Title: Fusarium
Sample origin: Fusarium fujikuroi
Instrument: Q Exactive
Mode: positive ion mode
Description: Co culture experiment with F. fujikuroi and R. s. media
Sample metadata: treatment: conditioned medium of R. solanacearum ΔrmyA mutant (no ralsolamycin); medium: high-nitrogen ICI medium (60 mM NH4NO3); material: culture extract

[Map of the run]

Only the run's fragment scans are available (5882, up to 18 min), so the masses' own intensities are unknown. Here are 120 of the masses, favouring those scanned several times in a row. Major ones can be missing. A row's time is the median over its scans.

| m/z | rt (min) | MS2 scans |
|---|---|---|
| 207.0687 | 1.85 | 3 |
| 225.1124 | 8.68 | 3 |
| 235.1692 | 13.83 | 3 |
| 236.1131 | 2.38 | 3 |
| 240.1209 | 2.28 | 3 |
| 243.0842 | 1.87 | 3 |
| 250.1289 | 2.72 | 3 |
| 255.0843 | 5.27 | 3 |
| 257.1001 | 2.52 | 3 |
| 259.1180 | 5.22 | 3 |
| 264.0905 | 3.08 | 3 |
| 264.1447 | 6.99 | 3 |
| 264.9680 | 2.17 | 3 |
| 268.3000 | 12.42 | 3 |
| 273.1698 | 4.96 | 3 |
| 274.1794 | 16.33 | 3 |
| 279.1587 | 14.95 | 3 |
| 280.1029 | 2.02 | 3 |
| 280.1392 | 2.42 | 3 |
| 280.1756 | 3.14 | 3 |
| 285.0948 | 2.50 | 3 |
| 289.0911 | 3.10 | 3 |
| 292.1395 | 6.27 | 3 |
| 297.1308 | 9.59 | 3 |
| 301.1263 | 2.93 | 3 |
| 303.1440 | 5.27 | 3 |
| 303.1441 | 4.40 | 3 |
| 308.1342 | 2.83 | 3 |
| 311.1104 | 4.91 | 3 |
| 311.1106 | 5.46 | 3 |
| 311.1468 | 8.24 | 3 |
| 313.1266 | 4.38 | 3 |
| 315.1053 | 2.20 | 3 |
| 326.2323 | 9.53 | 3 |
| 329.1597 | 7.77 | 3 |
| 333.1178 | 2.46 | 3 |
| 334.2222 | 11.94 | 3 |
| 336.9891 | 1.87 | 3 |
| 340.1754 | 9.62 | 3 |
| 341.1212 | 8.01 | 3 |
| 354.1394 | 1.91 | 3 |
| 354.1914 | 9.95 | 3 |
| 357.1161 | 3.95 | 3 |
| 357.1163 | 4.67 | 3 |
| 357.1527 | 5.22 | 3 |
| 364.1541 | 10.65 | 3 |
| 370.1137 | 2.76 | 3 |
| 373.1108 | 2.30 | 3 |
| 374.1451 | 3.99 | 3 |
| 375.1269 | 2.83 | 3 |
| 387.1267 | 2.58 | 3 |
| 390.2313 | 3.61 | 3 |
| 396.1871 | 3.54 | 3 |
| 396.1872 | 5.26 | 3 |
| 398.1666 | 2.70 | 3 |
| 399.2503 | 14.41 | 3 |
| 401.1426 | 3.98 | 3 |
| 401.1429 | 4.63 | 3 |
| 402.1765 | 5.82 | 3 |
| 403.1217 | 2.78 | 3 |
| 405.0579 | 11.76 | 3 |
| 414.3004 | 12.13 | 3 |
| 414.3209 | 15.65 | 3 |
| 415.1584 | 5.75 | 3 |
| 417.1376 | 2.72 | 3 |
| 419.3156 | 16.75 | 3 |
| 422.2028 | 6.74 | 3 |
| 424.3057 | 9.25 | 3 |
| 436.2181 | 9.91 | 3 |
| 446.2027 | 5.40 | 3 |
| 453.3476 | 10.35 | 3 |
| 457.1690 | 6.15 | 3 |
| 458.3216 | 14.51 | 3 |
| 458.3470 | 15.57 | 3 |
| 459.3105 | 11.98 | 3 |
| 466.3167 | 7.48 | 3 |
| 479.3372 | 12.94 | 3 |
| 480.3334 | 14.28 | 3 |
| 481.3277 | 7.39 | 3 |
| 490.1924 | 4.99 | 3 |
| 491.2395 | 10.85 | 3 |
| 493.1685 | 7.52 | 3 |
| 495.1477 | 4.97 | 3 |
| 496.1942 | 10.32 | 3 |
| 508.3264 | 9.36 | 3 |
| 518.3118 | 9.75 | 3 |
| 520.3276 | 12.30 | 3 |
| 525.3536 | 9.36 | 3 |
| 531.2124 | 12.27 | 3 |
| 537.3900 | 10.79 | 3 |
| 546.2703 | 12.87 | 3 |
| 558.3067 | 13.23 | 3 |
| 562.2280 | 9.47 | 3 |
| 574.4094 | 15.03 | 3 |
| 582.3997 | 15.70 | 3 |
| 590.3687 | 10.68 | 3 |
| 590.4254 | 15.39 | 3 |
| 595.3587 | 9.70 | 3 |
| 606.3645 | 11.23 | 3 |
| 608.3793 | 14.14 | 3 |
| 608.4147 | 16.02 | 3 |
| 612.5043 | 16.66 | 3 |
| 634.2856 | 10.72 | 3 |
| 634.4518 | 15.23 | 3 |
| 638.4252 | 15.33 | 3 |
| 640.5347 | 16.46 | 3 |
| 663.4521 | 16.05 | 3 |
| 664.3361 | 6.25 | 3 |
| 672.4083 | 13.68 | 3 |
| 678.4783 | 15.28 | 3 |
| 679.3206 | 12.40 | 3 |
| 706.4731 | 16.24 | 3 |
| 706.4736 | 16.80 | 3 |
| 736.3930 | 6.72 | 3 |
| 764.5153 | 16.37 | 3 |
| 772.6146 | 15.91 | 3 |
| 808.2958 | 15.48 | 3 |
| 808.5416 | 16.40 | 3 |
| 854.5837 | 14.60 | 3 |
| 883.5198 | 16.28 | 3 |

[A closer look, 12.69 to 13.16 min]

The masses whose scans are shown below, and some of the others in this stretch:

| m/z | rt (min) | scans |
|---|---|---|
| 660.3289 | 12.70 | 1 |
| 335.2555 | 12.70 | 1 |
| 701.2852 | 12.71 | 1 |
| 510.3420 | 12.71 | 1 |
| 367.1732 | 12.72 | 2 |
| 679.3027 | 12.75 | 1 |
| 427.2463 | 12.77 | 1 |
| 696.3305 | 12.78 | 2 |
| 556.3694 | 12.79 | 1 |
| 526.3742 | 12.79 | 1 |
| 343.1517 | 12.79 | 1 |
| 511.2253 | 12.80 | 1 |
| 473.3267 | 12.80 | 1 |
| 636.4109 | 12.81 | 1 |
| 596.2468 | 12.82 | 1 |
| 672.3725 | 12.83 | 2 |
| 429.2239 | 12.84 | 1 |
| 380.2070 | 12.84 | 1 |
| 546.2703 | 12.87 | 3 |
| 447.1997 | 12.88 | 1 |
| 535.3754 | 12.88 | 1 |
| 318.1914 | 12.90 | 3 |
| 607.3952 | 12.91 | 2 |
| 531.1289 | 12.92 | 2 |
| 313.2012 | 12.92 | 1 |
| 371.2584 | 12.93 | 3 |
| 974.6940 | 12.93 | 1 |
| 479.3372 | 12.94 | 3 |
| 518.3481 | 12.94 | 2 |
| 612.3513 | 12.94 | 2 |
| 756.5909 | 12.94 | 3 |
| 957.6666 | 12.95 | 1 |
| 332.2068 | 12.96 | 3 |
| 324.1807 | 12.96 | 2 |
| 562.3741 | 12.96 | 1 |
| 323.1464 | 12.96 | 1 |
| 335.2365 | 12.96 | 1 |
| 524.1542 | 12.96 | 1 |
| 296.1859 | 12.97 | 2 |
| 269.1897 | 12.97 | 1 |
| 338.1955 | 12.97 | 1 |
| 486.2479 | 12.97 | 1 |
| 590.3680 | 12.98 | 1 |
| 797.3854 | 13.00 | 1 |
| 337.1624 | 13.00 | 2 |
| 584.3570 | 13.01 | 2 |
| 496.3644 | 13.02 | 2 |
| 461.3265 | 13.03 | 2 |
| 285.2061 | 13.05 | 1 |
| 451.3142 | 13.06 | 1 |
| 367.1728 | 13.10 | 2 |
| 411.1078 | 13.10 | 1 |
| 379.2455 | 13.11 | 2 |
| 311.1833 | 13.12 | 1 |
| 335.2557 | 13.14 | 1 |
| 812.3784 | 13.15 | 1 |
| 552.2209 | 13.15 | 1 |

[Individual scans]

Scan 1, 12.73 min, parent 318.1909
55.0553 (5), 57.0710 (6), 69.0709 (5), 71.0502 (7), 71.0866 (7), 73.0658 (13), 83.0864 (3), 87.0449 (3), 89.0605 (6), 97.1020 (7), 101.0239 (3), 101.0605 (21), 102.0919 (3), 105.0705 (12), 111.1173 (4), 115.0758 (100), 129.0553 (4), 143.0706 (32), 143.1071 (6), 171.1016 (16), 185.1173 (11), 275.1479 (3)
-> C15H28NO6+; most likely C15H24O6 as [M+NH4]+. No structure assigned.

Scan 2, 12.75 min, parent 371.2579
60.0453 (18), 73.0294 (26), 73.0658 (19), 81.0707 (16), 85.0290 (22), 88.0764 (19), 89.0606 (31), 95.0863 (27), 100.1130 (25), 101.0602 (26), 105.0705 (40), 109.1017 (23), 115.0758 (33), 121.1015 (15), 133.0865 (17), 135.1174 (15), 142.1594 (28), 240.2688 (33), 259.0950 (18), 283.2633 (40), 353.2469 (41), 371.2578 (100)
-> Ion formula probably C24H35O3+. Possibly formed in the source.

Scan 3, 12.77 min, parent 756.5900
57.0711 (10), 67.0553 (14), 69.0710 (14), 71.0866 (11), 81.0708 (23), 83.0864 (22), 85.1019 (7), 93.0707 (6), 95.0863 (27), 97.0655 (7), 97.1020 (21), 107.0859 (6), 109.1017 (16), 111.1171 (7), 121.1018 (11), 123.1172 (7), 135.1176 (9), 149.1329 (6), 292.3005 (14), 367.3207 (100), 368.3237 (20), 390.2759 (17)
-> C43H83NO7P+; most likely C43H82NO7P as [M+H]+. No structure assigned. Likely class: Glycerophospholipids.

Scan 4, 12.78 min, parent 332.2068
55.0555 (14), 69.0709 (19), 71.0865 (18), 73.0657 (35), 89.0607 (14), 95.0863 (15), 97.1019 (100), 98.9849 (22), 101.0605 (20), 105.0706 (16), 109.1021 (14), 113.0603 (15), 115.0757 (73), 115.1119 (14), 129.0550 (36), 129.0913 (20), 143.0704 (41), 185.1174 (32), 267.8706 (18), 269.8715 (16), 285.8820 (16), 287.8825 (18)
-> C16H30NO6+; most likely C16H26O6 as [M+NH4]+. No structure assigned.

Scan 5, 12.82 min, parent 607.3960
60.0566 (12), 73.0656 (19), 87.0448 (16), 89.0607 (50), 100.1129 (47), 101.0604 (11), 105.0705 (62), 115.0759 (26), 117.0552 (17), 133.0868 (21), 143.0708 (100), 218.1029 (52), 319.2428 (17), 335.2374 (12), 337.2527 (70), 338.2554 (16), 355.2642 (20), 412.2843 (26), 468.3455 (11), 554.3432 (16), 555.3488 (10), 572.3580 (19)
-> Ion formula probably C33H55N2O8+.

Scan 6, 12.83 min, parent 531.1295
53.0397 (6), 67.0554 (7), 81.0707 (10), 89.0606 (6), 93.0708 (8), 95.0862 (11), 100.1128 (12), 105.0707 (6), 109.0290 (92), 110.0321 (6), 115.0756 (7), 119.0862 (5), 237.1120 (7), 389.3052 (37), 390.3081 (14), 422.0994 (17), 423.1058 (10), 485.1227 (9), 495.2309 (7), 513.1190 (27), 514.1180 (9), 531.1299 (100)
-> Mass differences fit H2O to 513.1190. By mass alone: 100.1128 C6H14N+, 95.0862 C7H11+, 93.0708 C7H9+, 81.0707 C6H9+, 67.0554 C5H7+.

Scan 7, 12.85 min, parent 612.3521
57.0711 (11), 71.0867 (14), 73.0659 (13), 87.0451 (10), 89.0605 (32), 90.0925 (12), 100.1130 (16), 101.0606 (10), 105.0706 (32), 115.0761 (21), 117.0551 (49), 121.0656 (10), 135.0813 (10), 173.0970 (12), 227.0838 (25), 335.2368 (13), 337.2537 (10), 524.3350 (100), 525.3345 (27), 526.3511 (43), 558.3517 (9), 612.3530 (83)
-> Formula candidates: C28H55NO11P+ 0.36; C35H50NO8+ 0.23. Mass differences fit C3H2O3 to 526.3511. By mass alone: 117.0551 C5H9O3+, 105.0706 C8H9+, 100.1130 C6H14N+, 89.0605 C4H9O2+, 71.0867 C5H11+.

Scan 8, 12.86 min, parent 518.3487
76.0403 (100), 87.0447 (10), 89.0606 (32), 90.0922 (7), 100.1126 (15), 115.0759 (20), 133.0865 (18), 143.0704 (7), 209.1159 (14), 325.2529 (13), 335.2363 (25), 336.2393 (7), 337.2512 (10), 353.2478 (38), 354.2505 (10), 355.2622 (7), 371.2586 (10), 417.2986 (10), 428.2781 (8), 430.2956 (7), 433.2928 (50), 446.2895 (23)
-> By mass alone: 100.1126 C6H14N+, 90.0922 C4H12NO+, 89.0606 C4H9O2+, 87.0447 C4H7O2+, 76.0403 C2H6NO2+.

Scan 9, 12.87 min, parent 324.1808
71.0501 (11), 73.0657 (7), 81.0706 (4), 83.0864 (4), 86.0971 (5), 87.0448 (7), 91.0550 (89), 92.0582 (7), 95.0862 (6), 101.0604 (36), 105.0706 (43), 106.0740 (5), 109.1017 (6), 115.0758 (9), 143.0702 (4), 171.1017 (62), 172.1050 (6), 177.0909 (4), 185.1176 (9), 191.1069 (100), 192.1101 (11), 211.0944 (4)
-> Ion formula probably C17H26NO5+.

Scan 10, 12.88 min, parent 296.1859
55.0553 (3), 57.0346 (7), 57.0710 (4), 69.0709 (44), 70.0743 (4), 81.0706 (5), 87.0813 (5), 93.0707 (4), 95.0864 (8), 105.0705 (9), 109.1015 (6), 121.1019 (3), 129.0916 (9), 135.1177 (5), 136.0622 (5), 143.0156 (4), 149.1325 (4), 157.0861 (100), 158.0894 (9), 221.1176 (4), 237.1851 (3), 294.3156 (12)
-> C16H26NO4+; most likely C16H22O4 as [M+NH4]+. No structure assigned.

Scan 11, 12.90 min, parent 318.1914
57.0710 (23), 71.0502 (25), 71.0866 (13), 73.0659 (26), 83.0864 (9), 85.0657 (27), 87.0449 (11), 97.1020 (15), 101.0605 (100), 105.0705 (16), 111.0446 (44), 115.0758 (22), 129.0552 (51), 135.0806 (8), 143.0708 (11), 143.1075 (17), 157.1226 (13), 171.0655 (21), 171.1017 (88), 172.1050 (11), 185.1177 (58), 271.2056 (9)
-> C15H28NO6+; most likely C15H24O6 as [M+NH4]+. No structure assigned.

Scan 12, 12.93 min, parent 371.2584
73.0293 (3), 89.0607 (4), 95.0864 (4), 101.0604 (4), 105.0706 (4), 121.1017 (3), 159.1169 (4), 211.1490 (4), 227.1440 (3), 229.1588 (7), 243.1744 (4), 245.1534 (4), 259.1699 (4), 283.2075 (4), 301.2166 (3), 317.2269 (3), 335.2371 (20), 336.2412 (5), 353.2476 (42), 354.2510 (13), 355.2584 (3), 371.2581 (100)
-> Composition C24H35O3+; not identified further. Likely class: Steroids and steroid derivatives. Possibly formed in the source.

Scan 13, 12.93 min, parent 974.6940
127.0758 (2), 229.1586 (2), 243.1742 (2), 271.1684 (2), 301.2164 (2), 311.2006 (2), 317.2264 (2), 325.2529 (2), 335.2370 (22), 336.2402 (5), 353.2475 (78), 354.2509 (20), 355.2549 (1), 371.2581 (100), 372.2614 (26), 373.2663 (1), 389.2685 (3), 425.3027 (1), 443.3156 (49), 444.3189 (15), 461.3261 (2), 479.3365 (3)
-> C56H96NO12+; most likely C28H46O6 as [2M+NH4]+. No structure assigned. Likely class: Steroids and steroid derivatives. Another ion of the same compound would help confirm this.

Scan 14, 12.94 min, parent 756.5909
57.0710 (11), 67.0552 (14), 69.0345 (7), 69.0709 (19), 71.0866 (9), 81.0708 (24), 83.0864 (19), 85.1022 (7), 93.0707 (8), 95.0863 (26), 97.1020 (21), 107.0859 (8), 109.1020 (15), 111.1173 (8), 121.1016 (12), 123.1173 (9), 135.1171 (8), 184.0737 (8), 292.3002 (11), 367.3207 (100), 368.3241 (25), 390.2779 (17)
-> C43H83NO7P+; most likely C43H82NO7P as [M+H]+. No structure assigned. Likely class: Glycerophospholipids.

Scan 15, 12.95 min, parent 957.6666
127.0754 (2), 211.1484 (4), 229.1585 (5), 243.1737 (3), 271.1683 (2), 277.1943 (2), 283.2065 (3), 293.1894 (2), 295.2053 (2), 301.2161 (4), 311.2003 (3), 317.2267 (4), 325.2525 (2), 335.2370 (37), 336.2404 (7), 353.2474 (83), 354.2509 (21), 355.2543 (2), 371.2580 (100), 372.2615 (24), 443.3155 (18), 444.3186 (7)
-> Appears at about the same time as scan 13, and together they fit one molecule, C28H46O6, as [2M+NH4]+ there and [2M+H]+ here. That would make the ion C56H93O12+.

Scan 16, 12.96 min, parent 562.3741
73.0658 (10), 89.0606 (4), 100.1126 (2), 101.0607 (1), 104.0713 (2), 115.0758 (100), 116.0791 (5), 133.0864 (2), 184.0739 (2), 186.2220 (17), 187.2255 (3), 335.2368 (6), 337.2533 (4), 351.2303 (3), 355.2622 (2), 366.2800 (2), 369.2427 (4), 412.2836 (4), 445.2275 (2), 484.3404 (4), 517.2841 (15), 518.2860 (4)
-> Formula candidates: C32H52NO7+ 0.24. By mass alone: 73.0658 C4H9O+.

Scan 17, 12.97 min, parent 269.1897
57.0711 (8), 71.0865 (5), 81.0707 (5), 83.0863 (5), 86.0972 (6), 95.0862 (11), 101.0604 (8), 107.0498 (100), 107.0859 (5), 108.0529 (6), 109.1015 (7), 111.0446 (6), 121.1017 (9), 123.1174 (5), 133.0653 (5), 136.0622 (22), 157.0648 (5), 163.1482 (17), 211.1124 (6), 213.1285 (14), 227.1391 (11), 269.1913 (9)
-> Composition C19H25O+; not identified further.

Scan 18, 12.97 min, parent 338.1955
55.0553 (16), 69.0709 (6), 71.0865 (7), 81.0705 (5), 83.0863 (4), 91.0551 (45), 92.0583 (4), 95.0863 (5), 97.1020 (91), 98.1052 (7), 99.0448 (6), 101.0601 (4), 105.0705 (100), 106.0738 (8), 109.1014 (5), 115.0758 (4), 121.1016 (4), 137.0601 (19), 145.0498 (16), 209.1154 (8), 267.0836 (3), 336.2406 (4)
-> Composition C18H28NO5+; not identified further.

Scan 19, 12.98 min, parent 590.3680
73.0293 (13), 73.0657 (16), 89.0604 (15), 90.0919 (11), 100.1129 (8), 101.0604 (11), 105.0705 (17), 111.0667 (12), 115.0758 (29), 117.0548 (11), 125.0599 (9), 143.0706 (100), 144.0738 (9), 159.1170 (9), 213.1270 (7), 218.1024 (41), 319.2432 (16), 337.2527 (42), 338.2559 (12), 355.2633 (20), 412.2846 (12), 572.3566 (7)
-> Ion formula probably C33H52NO8+.

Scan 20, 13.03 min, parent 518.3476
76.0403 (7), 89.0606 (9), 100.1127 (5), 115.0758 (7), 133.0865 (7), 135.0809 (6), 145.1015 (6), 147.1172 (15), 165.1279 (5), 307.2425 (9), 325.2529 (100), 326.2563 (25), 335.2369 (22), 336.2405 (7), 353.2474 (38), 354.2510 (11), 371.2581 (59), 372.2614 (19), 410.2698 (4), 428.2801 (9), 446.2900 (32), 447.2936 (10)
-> By mass alone: 147.1172 C11H15+, 145.1015 C11H13+, 100.1127 C6H14N+, 89.0606 C4H9O2+, 76.0403 C2H6NO2+.

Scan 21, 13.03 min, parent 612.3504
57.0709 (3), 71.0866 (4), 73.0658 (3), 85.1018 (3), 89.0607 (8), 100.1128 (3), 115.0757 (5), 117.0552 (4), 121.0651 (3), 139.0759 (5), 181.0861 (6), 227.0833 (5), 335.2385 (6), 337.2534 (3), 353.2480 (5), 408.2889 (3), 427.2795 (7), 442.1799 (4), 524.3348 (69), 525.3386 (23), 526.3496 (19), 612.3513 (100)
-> Mass differences fit C3H2O3 to 526.3496. By mass alone: 117.0552 C5H9O3+, 89.0607 C4H9O2+, 73.0658 C4H9O+, 71.0866 C5H11+.

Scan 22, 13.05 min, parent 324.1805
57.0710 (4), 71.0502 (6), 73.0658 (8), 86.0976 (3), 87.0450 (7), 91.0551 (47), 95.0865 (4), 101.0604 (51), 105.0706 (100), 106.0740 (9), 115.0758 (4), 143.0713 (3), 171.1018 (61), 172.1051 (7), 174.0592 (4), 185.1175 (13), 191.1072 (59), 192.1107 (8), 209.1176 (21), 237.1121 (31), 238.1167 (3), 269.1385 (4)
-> Ion formula probably C17H26NO5+.

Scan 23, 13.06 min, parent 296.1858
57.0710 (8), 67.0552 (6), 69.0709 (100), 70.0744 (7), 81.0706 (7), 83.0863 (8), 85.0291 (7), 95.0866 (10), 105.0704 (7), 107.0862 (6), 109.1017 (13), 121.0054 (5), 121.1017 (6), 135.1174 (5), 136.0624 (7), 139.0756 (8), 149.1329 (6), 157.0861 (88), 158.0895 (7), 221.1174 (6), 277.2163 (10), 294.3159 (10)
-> C16H26NO4+; most likely C16H22O4 as [M+NH4]+. No structure assigned.

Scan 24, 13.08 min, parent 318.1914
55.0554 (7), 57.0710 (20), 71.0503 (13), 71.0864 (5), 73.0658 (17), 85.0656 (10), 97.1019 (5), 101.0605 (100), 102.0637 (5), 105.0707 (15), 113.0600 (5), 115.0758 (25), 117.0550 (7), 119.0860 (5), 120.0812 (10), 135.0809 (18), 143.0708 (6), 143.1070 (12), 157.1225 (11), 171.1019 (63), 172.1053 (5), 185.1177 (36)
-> C15H28NO6+; most likely C15H24O6 as [M+NH4]+. No structure assigned.

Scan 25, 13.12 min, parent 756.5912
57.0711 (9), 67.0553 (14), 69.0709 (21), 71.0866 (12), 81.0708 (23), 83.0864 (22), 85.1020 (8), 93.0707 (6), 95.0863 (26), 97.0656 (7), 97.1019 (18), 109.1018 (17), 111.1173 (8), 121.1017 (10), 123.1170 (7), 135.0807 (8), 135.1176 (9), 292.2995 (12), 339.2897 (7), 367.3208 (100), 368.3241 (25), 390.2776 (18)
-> C43H83NO7P+; most likely C43H82NO7P as [M+H]+. No structure assigned. Likely class: Glycerophospholipids.

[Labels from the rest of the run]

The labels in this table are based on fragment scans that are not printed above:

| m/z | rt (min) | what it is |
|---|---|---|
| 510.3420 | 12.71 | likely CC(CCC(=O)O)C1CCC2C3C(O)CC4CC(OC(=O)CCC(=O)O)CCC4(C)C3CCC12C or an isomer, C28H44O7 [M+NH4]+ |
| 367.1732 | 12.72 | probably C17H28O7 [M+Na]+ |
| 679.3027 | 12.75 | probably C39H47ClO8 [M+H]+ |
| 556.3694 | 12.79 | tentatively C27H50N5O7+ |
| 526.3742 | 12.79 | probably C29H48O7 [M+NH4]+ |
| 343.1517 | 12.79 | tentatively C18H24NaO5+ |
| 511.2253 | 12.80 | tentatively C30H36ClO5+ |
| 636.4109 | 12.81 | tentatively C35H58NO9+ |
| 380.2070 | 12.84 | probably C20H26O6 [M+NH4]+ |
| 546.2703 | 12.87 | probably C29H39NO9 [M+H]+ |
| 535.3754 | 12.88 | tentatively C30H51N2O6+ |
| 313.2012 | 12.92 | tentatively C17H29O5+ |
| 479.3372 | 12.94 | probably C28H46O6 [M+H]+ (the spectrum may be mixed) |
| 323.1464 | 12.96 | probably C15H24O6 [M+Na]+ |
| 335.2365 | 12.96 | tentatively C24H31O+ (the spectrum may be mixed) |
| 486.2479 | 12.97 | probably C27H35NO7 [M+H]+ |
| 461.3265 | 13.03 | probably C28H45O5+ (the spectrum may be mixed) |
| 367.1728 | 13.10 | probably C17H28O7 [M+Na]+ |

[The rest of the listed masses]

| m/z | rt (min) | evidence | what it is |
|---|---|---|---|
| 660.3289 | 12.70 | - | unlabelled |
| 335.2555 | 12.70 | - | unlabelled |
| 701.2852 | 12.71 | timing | probably [M+Na]+ of the molecule that gives 679.3027 (C39H47ClO8) |
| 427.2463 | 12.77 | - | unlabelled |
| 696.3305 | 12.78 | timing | probably [M+NH4]+ of the molecule that gives 679.3027 (C39H47ClO8) |
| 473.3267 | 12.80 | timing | probably [M+H-2H2O]+ of the molecule that gives 526.3742 (C29H48O7) |
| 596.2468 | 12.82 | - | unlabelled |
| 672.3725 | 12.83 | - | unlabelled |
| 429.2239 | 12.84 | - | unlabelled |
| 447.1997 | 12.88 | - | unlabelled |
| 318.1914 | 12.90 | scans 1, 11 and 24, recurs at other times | probably C15H24O6 [M+NH4]+ (perhaps background, or a peak's tail) |
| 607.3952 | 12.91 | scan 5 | tentatively C33H55N2O8+ |
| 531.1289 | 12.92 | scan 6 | unlabelled |
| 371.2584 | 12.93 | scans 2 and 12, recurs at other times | tentatively C24H35O3+ (perhaps background, or a peak's tail) |
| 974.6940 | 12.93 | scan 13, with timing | probably [2M+NH4]+ of the molecule that gives 479.3372 (C28H46O6) |
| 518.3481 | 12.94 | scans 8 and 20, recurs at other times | unlabelled (perhaps background, or a peak's tail) |
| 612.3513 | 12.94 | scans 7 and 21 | unlabelled |
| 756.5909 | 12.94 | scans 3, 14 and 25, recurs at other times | probably C43H82NO7P [M+H]+ (perhaps background, or a peak's tail) |
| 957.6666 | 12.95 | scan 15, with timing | probably [2M+H]+ of the molecule that gives 479.3372 (C28H46O6) |
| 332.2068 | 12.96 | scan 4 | probably C16H26O6 [M+NH4]+ |
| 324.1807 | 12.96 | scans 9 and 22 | tentatively C17H26NO5+ |
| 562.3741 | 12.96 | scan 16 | unlabelled |
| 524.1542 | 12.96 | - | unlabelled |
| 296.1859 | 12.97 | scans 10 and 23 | probably C16H22O4 [M+NH4]+ |
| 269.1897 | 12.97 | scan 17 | C19H25O+ |
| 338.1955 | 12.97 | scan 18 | C18H28NO5+ |
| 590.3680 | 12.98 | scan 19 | tentatively C33H52NO8+ |
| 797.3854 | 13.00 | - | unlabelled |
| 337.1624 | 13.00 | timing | probably [M+Na]+ of the molecule that gives 332.2068 (C16H26O6) |
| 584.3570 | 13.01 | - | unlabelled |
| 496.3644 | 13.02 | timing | probably [M+NH4]+ of the molecule that gives 479.3372 (C28H46O6) |
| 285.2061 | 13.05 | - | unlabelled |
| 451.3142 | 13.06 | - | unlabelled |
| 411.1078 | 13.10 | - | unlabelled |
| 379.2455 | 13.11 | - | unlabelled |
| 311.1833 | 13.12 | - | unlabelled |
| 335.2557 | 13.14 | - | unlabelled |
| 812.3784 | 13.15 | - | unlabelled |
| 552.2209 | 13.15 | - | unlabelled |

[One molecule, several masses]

- At 12.75 min, 3 masses probably come from one molecule, C39H47ClO8: 679.3027 [M+H]+, 701.2852 [M+Na]+ and 696.3305 [M+NH4]+.
- At 12.79 min, 2 masses probably come from one molecule, C29H48O7: 526.3742 [M+NH4]+ and 473.3267 [M+H-2H2O]+.
- At 12.94 min, 4 masses probably come from one molecule, C28H46O6: 479.3372 [M+H]+, 496.3644 [M+NH4]+, 957.6666 [2M+H]+ and 974.6940 [2M+NH4]+.
- At 12.96 min, 2 masses probably come from one molecule, C16H26O6: 332.2068 [M+NH4]+ and 337.1624 [M+Na]+.